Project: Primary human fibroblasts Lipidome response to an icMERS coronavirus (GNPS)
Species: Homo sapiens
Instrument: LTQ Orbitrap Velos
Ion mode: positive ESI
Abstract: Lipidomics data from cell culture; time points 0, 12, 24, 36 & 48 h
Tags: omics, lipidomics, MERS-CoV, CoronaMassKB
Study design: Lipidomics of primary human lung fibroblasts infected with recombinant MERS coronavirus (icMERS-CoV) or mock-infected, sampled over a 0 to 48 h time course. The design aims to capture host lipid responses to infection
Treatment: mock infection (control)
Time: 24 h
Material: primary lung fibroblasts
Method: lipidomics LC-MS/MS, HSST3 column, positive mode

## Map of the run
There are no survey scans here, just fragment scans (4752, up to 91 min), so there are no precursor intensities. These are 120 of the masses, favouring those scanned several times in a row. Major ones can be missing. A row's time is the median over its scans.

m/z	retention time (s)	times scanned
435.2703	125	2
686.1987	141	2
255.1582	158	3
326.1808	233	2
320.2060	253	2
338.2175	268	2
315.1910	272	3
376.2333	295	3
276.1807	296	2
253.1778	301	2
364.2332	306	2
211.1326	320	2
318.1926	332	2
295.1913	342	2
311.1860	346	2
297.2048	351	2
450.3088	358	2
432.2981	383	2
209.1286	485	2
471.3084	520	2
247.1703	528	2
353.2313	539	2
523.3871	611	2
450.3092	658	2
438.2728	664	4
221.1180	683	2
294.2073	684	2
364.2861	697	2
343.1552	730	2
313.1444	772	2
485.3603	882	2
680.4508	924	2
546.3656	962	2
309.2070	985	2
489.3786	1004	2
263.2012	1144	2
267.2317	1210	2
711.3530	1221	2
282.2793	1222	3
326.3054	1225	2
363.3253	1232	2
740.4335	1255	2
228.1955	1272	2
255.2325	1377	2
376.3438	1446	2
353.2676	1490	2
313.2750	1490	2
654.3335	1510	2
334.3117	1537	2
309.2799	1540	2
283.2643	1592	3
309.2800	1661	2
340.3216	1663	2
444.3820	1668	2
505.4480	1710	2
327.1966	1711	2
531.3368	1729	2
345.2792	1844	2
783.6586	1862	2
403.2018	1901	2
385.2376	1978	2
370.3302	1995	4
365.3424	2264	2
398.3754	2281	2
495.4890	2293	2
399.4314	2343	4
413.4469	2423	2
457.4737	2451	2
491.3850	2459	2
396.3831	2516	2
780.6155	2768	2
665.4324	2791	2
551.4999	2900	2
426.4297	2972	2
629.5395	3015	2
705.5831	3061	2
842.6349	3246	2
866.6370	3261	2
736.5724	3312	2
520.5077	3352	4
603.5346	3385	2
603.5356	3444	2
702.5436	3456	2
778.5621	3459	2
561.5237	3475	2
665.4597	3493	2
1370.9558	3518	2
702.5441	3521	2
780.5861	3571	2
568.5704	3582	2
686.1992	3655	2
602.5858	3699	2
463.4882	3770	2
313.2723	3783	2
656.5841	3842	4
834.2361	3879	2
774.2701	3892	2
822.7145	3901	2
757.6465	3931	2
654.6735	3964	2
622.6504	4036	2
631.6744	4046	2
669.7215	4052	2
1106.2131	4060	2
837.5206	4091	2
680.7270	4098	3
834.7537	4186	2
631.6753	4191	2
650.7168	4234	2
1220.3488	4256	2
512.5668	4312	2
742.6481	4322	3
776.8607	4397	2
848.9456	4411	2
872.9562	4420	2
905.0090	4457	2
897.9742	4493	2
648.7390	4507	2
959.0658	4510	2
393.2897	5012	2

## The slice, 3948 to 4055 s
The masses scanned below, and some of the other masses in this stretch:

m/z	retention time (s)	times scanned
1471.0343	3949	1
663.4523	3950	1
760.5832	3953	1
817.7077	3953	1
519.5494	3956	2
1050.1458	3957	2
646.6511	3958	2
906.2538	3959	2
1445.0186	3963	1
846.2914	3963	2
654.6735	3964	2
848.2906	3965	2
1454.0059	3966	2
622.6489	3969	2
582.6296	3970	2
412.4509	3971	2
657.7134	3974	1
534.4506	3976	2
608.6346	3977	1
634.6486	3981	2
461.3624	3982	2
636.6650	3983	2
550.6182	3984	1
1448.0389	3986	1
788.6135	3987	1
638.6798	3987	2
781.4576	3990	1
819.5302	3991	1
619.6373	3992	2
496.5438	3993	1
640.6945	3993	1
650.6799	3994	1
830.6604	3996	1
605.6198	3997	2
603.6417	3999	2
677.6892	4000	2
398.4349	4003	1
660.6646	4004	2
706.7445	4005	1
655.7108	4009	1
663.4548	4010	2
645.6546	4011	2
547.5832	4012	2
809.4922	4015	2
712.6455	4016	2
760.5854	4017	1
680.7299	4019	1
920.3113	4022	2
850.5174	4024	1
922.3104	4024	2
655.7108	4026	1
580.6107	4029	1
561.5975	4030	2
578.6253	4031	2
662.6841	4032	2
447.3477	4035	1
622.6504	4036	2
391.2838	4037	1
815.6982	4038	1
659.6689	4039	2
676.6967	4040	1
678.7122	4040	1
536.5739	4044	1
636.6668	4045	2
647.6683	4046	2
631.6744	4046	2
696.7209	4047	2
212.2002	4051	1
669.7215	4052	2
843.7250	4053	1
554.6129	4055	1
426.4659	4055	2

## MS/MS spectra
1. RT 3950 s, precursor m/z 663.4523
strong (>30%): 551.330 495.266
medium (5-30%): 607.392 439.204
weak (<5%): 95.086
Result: C42H63O4P, seen as [M+H]+. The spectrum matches Tris(2,4-di-tert-butylphenyl)phosphate, CC(C)(C)c1ccc(OP(=O)(Oc2ccc(C(C)(C)C)cc2C(C)(C)C)Oc2ccc(C(C)(C)C)cc2C(C)(C)C)c(C(C)(C)C)c1 (MSI level 2).
Annotated peaks: 607.392 C38H56O4P+ loss of C4H8; 551.330 C34H48O4P+ loss of C8H16; 495.266 C30H40O4P+ loss of C12H24; 439.204 C26H32O4P+

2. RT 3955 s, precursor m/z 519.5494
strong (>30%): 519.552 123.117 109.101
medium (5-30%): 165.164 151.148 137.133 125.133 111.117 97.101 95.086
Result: Ion C36H71O+, likely [M+H]+ of C36H70O; structure open.
Annotated peaks: 519.552 C36H71O+ precursor; 165.164 C12H21+; 151.148 C11H19+; 137.133 C10H17+; 125.133 C9H17+; 123.117 C9H15+; 111.117 C8H15+; 109.101 C8H13+; 97.101 C7H13+; 95.086 C7H11+
Chance of each structure for C36H70O [M+H]+: hexatriacont-27-en-2-one, CCCCCCCCC=CCCCCCCCCCCCCCCCCCCCCCCCCC(C)=O: 14%; hexatriacont-27-en-18-one, CCCCCCCCC=CCCCCCCCCC(=O)CCCCCCCCCCCCCCCCC: 4%; something else: 82%

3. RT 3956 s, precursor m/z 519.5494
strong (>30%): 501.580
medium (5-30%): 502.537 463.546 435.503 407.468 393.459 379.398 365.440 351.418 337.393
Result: Ion formula probably C36H71O+. A better scan would help confirm this. Some main peaks are unassigned, so the spectrum may be mixed.

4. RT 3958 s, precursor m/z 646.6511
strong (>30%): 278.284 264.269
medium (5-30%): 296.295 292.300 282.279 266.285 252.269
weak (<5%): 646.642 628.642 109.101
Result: [M+H-H2O]+ of Cer 43:1;O2, C43H85NO3 (rule-based lipid annotation).
Annotated peaks: 296.295 C19H38NO+; 292.300 C20H38N+; 282.279 C18H36NO+; 278.284 C19H36N+; 266.285 C18H36N+; 264.269 C18H34N+; 252.269 C17H34N+

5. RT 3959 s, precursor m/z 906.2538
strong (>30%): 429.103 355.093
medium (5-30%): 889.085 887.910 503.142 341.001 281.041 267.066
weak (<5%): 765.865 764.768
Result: Reads as siloxane background ion. A better scan would help confirm this.

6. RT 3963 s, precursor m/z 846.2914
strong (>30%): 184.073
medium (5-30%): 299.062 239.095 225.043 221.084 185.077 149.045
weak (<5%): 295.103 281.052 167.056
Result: Reads as siloxane background ion. A better scan would help confirm this.

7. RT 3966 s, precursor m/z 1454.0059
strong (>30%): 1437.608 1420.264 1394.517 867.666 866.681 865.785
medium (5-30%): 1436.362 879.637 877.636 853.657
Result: Ion formula probably C81H147O17P2+. This ion alone may not settle the call. Some main peaks are unassigned, so the spectrum may be mixed.

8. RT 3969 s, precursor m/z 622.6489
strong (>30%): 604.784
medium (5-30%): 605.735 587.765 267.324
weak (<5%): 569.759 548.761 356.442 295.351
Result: Composition C41H84NO2+; not identified further. A better scan would help confirm this. Some main peaks are unassigned, so the spectrum may be mixed.

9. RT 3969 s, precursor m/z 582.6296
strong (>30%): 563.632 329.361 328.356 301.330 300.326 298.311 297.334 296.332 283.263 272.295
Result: Formula: undetermined. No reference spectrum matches.

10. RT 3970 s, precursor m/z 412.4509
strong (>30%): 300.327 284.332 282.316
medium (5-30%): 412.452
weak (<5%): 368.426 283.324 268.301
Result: Ion C27H58NO+, likely [M]+ of C27H58NO; structure open.
Annotated peaks: 412.452 C27H58NO+ precursor; 300.327 C19H42NO+ loss of C8H16; 284.332 C19H42N+ loss of C8H16O; 282.316 C19H40N+ loss of C8H18O

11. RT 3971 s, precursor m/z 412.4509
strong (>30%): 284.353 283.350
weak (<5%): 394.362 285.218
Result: Composition C27H58NO+; not identified further. A better scan would help confirm this. Some main peaks are unassigned, so the spectrum may be mixed.

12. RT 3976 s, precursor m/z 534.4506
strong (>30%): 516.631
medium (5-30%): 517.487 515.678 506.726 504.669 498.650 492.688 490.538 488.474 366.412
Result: Ion formula probably C33H60NO4+. A better scan would help confirm this.

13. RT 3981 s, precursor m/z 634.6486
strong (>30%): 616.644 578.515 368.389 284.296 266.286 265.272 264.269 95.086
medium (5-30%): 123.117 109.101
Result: Ion formula probably C42H84NO2+.
Annotated peaks: 616.644 C42H82NO+ loss of H2O; 368.389 C24H50NO+; 284.296 C18H38NO+; 266.286 C18H36N+; 264.269 C18H34N+; 123.117 C9H15+; 109.101 C8H13+; 95.086 C7H11+

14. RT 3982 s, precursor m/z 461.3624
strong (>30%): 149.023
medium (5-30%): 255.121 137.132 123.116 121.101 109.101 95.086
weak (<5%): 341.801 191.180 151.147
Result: Ion formula probably C29H49O4+.
Annotated peaks: 191.180 C14H23+; 151.147 C11H19+; 149.023 C8H5O3+; 137.132 C10H17+; 123.116 C9H15+; 121.101 C9H13+; 109.101 C8H13+; 95.086 C7H11+
Chance of each structure for C29H48O4 [M+H]+: 1-O-decyl 2-O-undecyl benzene-1,2-dicarboxylate, CCCCCCCCCCCOC(=O)c1ccccc1C(=O)OCCCCCCCCCC: 18%; something else: 82%

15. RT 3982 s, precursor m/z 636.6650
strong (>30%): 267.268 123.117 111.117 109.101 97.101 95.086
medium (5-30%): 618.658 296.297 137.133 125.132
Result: Composition C42H86NO2+; not identified further.
Annotated peaks: 618.658 C42H84NO+ loss of H2O; 296.297 C19H38NO+; 267.268 C18H35O+; 137.133 C10H17+; 125.132 C9H17+; 123.117 C9H15+; 111.117 C8H15+; 109.101 C8H13+; 97.101 C7H13+; 95.086 C7H11+

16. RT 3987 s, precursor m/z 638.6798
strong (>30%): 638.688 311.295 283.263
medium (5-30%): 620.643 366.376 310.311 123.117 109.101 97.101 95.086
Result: Ion C42H88NO2+, likely [M+H]+ of C42H87NO2; structure open. A better scan would help confirm this.
Annotated peaks: 638.688 C42H88NO2+ precursor; 311.295 C20H39O2+; 310.311 C20H40NO+; 283.263 C18H35O2+; 123.117 C9H15+; 109.101 C8H13+; 97.101 C7H13+; 95.086 C7H11+

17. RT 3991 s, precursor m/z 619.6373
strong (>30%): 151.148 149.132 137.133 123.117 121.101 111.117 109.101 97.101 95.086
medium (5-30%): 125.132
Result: Ion C42H83O2+, likely [M+H]+ of C42H82O2; structure open.
Annotated peaks: 151.148 C11H19+; 149.132 C11H17+; 137.133 C10H17+; 125.132 C9H17+; 123.117 C9H15+; 121.101 C9H13+; 111.117 C8H15+; 109.101 C8H13+; 97.101 C7H13+; 95.086 C7H11+

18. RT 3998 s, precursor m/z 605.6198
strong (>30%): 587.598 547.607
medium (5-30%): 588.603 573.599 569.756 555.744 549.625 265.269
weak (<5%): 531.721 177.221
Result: Ion formula probably C41H81O2+. A better scan would help confirm this.

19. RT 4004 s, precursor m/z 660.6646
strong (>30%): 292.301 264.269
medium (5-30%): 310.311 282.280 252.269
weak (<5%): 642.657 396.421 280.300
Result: Cer 44:1;O2, C44H87NO3, [M+H-H2O]+; ceramide by its class-specific fragments.
Annotated peaks: 310.311 C20H40NO+; 292.301 C20H38N+; 282.280 C18H36NO+; 280.300 C19H38N+; 264.269 C18H34N+; 252.269 C17H34N+

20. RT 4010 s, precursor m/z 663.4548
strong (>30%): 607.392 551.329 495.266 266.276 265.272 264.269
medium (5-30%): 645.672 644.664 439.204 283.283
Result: Ion C42H64O4P+, likely [M+H]+ of C42H63O4P; structure open.
Annotated peaks: 607.392 C38H56O4P+ loss of C4H8; 551.329 C34H48O4P+ loss of C8H16; 495.266 C30H40O4P+ loss of C12H24; 439.204 C26H32O4P+
Chance of each structure for C42H63O4P [M+H]+: Tris(2,4-di-tert-butylphenyl)phosphate, CC(C)(C)c1ccc(OP(=O)(Oc2ccc(C(C)(C)C)cc2C(C)(C)C)Oc2ccc(C(C)(C)C)cc2C(C)(C)C)c(C(C)(C)C)c1: 20%; tris(3,5-ditert-butylphenyl) phosphate, CC(C)(C)c1cc(OP(=O)(Oc2cc(C(C)(C)C)cc(C(C)(C)C)c2)Oc2cc(C(C)(C)C)cc(C(C)(C)C)c2)cc(C(C)(C)C)c1: 4%; something else: 76%

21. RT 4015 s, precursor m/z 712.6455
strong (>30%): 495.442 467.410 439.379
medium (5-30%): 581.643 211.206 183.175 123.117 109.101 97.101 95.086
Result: Level 3: TG 40:0 | C43H82O6 | [M+NH4]+. Only the total of carbons and double bonds is known.
Annotated peaks: 495.442 C31H59O4+; 467.410 C29H55O4+; 439.379 C27H51O4+; 211.206 C14H27O+; 183.175 C12H23O+; 123.117 C9H15+; 109.101 C8H13+; 97.101 C7H13+; 95.086 C7H11+

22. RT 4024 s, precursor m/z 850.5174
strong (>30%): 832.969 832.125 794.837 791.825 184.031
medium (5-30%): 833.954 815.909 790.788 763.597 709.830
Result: Ion formula probably C46H77NO11P+. A better scan would help confirm this.

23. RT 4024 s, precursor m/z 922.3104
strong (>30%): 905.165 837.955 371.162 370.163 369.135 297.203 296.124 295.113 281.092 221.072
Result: Reads as siloxane background ion. A better scan would help confirm this.

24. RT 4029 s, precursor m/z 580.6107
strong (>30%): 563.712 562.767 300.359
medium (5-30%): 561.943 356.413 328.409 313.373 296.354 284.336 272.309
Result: Reads as inorganic or metal-containing ion. A better scan would help confirm this.

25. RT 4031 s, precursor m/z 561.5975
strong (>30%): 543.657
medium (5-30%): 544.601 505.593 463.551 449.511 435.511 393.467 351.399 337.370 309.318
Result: Ion formula probably C39H77O+. This ion alone may not settle the call.

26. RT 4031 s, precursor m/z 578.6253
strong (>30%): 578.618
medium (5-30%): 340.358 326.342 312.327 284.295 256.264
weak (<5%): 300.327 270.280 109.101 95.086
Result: By mass alone: 109.101 C8H13+, 95.086 C7H11+. Candidate ion formulas, none certain: C39H80NO+ 0.33. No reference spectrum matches.

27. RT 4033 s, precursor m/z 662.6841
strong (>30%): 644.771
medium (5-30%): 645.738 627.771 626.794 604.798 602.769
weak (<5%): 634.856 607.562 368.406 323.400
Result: Ion formula probably C44H88NO2+. A better scan would help confirm this.

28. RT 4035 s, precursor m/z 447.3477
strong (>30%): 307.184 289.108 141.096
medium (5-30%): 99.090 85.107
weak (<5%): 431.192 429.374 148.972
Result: Ion formula probably C28H47O4+. A better scan would help confirm this. Some main peaks are unassigned, so the spectrum may be mixed.

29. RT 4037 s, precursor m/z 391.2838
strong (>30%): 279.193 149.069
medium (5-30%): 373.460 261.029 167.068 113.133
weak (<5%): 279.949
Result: Ion formula probably C24H39O4+. A better scan would help confirm this.

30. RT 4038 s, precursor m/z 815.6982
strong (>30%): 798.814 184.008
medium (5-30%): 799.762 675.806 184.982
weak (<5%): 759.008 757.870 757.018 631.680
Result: Ion formula probably C47H96N2O6P+. A better scan would help confirm this.

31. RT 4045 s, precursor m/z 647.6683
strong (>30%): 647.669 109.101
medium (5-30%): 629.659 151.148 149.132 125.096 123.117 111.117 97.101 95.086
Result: Ion C44H87O2+, likely [M+H]+ of C44H86O2; structure open.
Annotated peaks: 647.669 C44H87O2+ precursor; 629.659 C44H85O+ loss of H2O; 151.148 C11H19+; 149.132 C11H17+; 125.096 C8H13O+; 123.117 C9H15+; 111.117 C8H15+; 109.101 C8H13+; 97.101 C7H13+; 95.086 C7H11+

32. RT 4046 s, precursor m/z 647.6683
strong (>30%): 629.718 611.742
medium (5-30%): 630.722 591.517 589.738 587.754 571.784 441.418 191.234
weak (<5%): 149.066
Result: Ion formula probably C44H87O2+. A better scan would help confirm this. Some main peaks are unassigned, so the spectrum may be mixed.

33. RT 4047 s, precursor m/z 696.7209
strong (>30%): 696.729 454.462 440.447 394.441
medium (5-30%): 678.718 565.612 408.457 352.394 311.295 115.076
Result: Candidate ion formulas, none certain: C45H94NO3+ 0.31. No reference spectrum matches.

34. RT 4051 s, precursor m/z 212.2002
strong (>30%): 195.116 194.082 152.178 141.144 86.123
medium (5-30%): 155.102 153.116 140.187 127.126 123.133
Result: Ion formula probably C13H26NO+. A better scan would help confirm this. Some main peaks are unassigned, so the spectrum may be mixed.

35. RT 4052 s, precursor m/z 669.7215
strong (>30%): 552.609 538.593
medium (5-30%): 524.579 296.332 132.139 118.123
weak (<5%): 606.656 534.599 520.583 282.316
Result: By mass alone: 132.139 C7H18NO+, 118.123 C6H16NO+. Formula: undetermined. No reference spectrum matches.

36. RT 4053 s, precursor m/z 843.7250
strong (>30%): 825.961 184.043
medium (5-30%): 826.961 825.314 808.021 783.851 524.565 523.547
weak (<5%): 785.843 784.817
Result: Ion formula probably C49H100N2O6P+. A better scan would help confirm this.

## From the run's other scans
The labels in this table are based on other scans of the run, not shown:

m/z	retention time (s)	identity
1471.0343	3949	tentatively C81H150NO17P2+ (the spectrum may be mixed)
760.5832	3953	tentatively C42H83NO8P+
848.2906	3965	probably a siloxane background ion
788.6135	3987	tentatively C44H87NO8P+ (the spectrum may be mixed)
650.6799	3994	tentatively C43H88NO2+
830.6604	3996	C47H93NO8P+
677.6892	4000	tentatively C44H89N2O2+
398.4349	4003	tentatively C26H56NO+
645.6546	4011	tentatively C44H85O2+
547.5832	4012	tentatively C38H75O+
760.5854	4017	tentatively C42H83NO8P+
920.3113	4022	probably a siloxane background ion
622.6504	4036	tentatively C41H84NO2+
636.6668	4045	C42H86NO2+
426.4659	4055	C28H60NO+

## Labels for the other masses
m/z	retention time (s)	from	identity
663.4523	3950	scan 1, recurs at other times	putatively Tris(2,4-di-tert-butylphenyl)phosphate, C42H63O4P [M+H]+, usually a lab contaminant (perhaps background, or a peak's tail)
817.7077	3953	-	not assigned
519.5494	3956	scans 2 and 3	probably C36H70O [M+H]+
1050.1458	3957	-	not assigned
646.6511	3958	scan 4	Cer 43:1;O2, C43H85NO3 [M+H-H2O]+
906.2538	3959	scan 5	probably a siloxane background ion
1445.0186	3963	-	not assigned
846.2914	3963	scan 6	probably a siloxane background ion
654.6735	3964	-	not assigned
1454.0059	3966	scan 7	tentatively C81H147O17P2+ (the spectrum may be mixed)
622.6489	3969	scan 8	probably C41H84NO2+ (the spectrum may be mixed)
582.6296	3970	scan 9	not assigned
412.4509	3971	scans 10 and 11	probably C27H58NO [M]+
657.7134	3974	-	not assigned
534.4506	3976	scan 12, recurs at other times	tentatively C33H60NO4+ (perhaps background, or a peak's tail)
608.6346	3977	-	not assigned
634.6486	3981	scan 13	tentatively C42H84NO2+
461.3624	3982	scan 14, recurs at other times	tentatively C29H49O4+ (perhaps background, or a peak's tail)
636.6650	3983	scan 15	C42H86NO2+
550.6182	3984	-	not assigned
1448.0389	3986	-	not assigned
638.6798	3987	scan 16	probably C42H87NO2 [M+H]+
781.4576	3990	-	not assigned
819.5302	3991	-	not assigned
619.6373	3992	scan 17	probably C42H82O2 [M+H]+
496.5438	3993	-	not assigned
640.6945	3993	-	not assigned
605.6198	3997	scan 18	tentatively C41H81O2+
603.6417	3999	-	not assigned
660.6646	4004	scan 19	Cer 44:1;O2, C44H87NO3 [M+H-H2O]+
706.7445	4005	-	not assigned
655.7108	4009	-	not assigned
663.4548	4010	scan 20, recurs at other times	probably C42H63O4P [M+H]+ (perhaps background, or a peak's tail)
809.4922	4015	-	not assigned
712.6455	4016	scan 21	TG 40:0, C43H82O6 [M+NH4]+
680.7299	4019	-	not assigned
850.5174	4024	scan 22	tentatively C46H77NO11P+
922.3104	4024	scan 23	probably a siloxane background ion
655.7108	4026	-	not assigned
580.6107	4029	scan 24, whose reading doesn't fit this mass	not assigned
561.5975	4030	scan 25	tentatively C39H77O+
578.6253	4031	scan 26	not assigned
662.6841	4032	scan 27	tentatively C44H88NO2+
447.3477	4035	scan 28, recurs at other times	tentatively C28H47O4+ (the spectrum may be mixed) (perhaps background, or a peak's tail)
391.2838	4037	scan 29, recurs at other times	tentatively C24H39O4+ (perhaps background, or a peak's tail)
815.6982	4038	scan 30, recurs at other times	tentatively C47H96N2O6P+ (perhaps background, or a peak's tail)
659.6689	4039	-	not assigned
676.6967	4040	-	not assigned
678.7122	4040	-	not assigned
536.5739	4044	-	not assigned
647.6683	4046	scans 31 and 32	probably C44H86O2 [M+H]+
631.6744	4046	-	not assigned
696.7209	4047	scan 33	not assigned
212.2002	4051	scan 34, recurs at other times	tentatively C13H26NO+ (the spectrum may be mixed) (perhaps background, or a peak's tail)
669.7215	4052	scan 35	not assigned
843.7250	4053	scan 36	tentatively C49H100N2O6P+
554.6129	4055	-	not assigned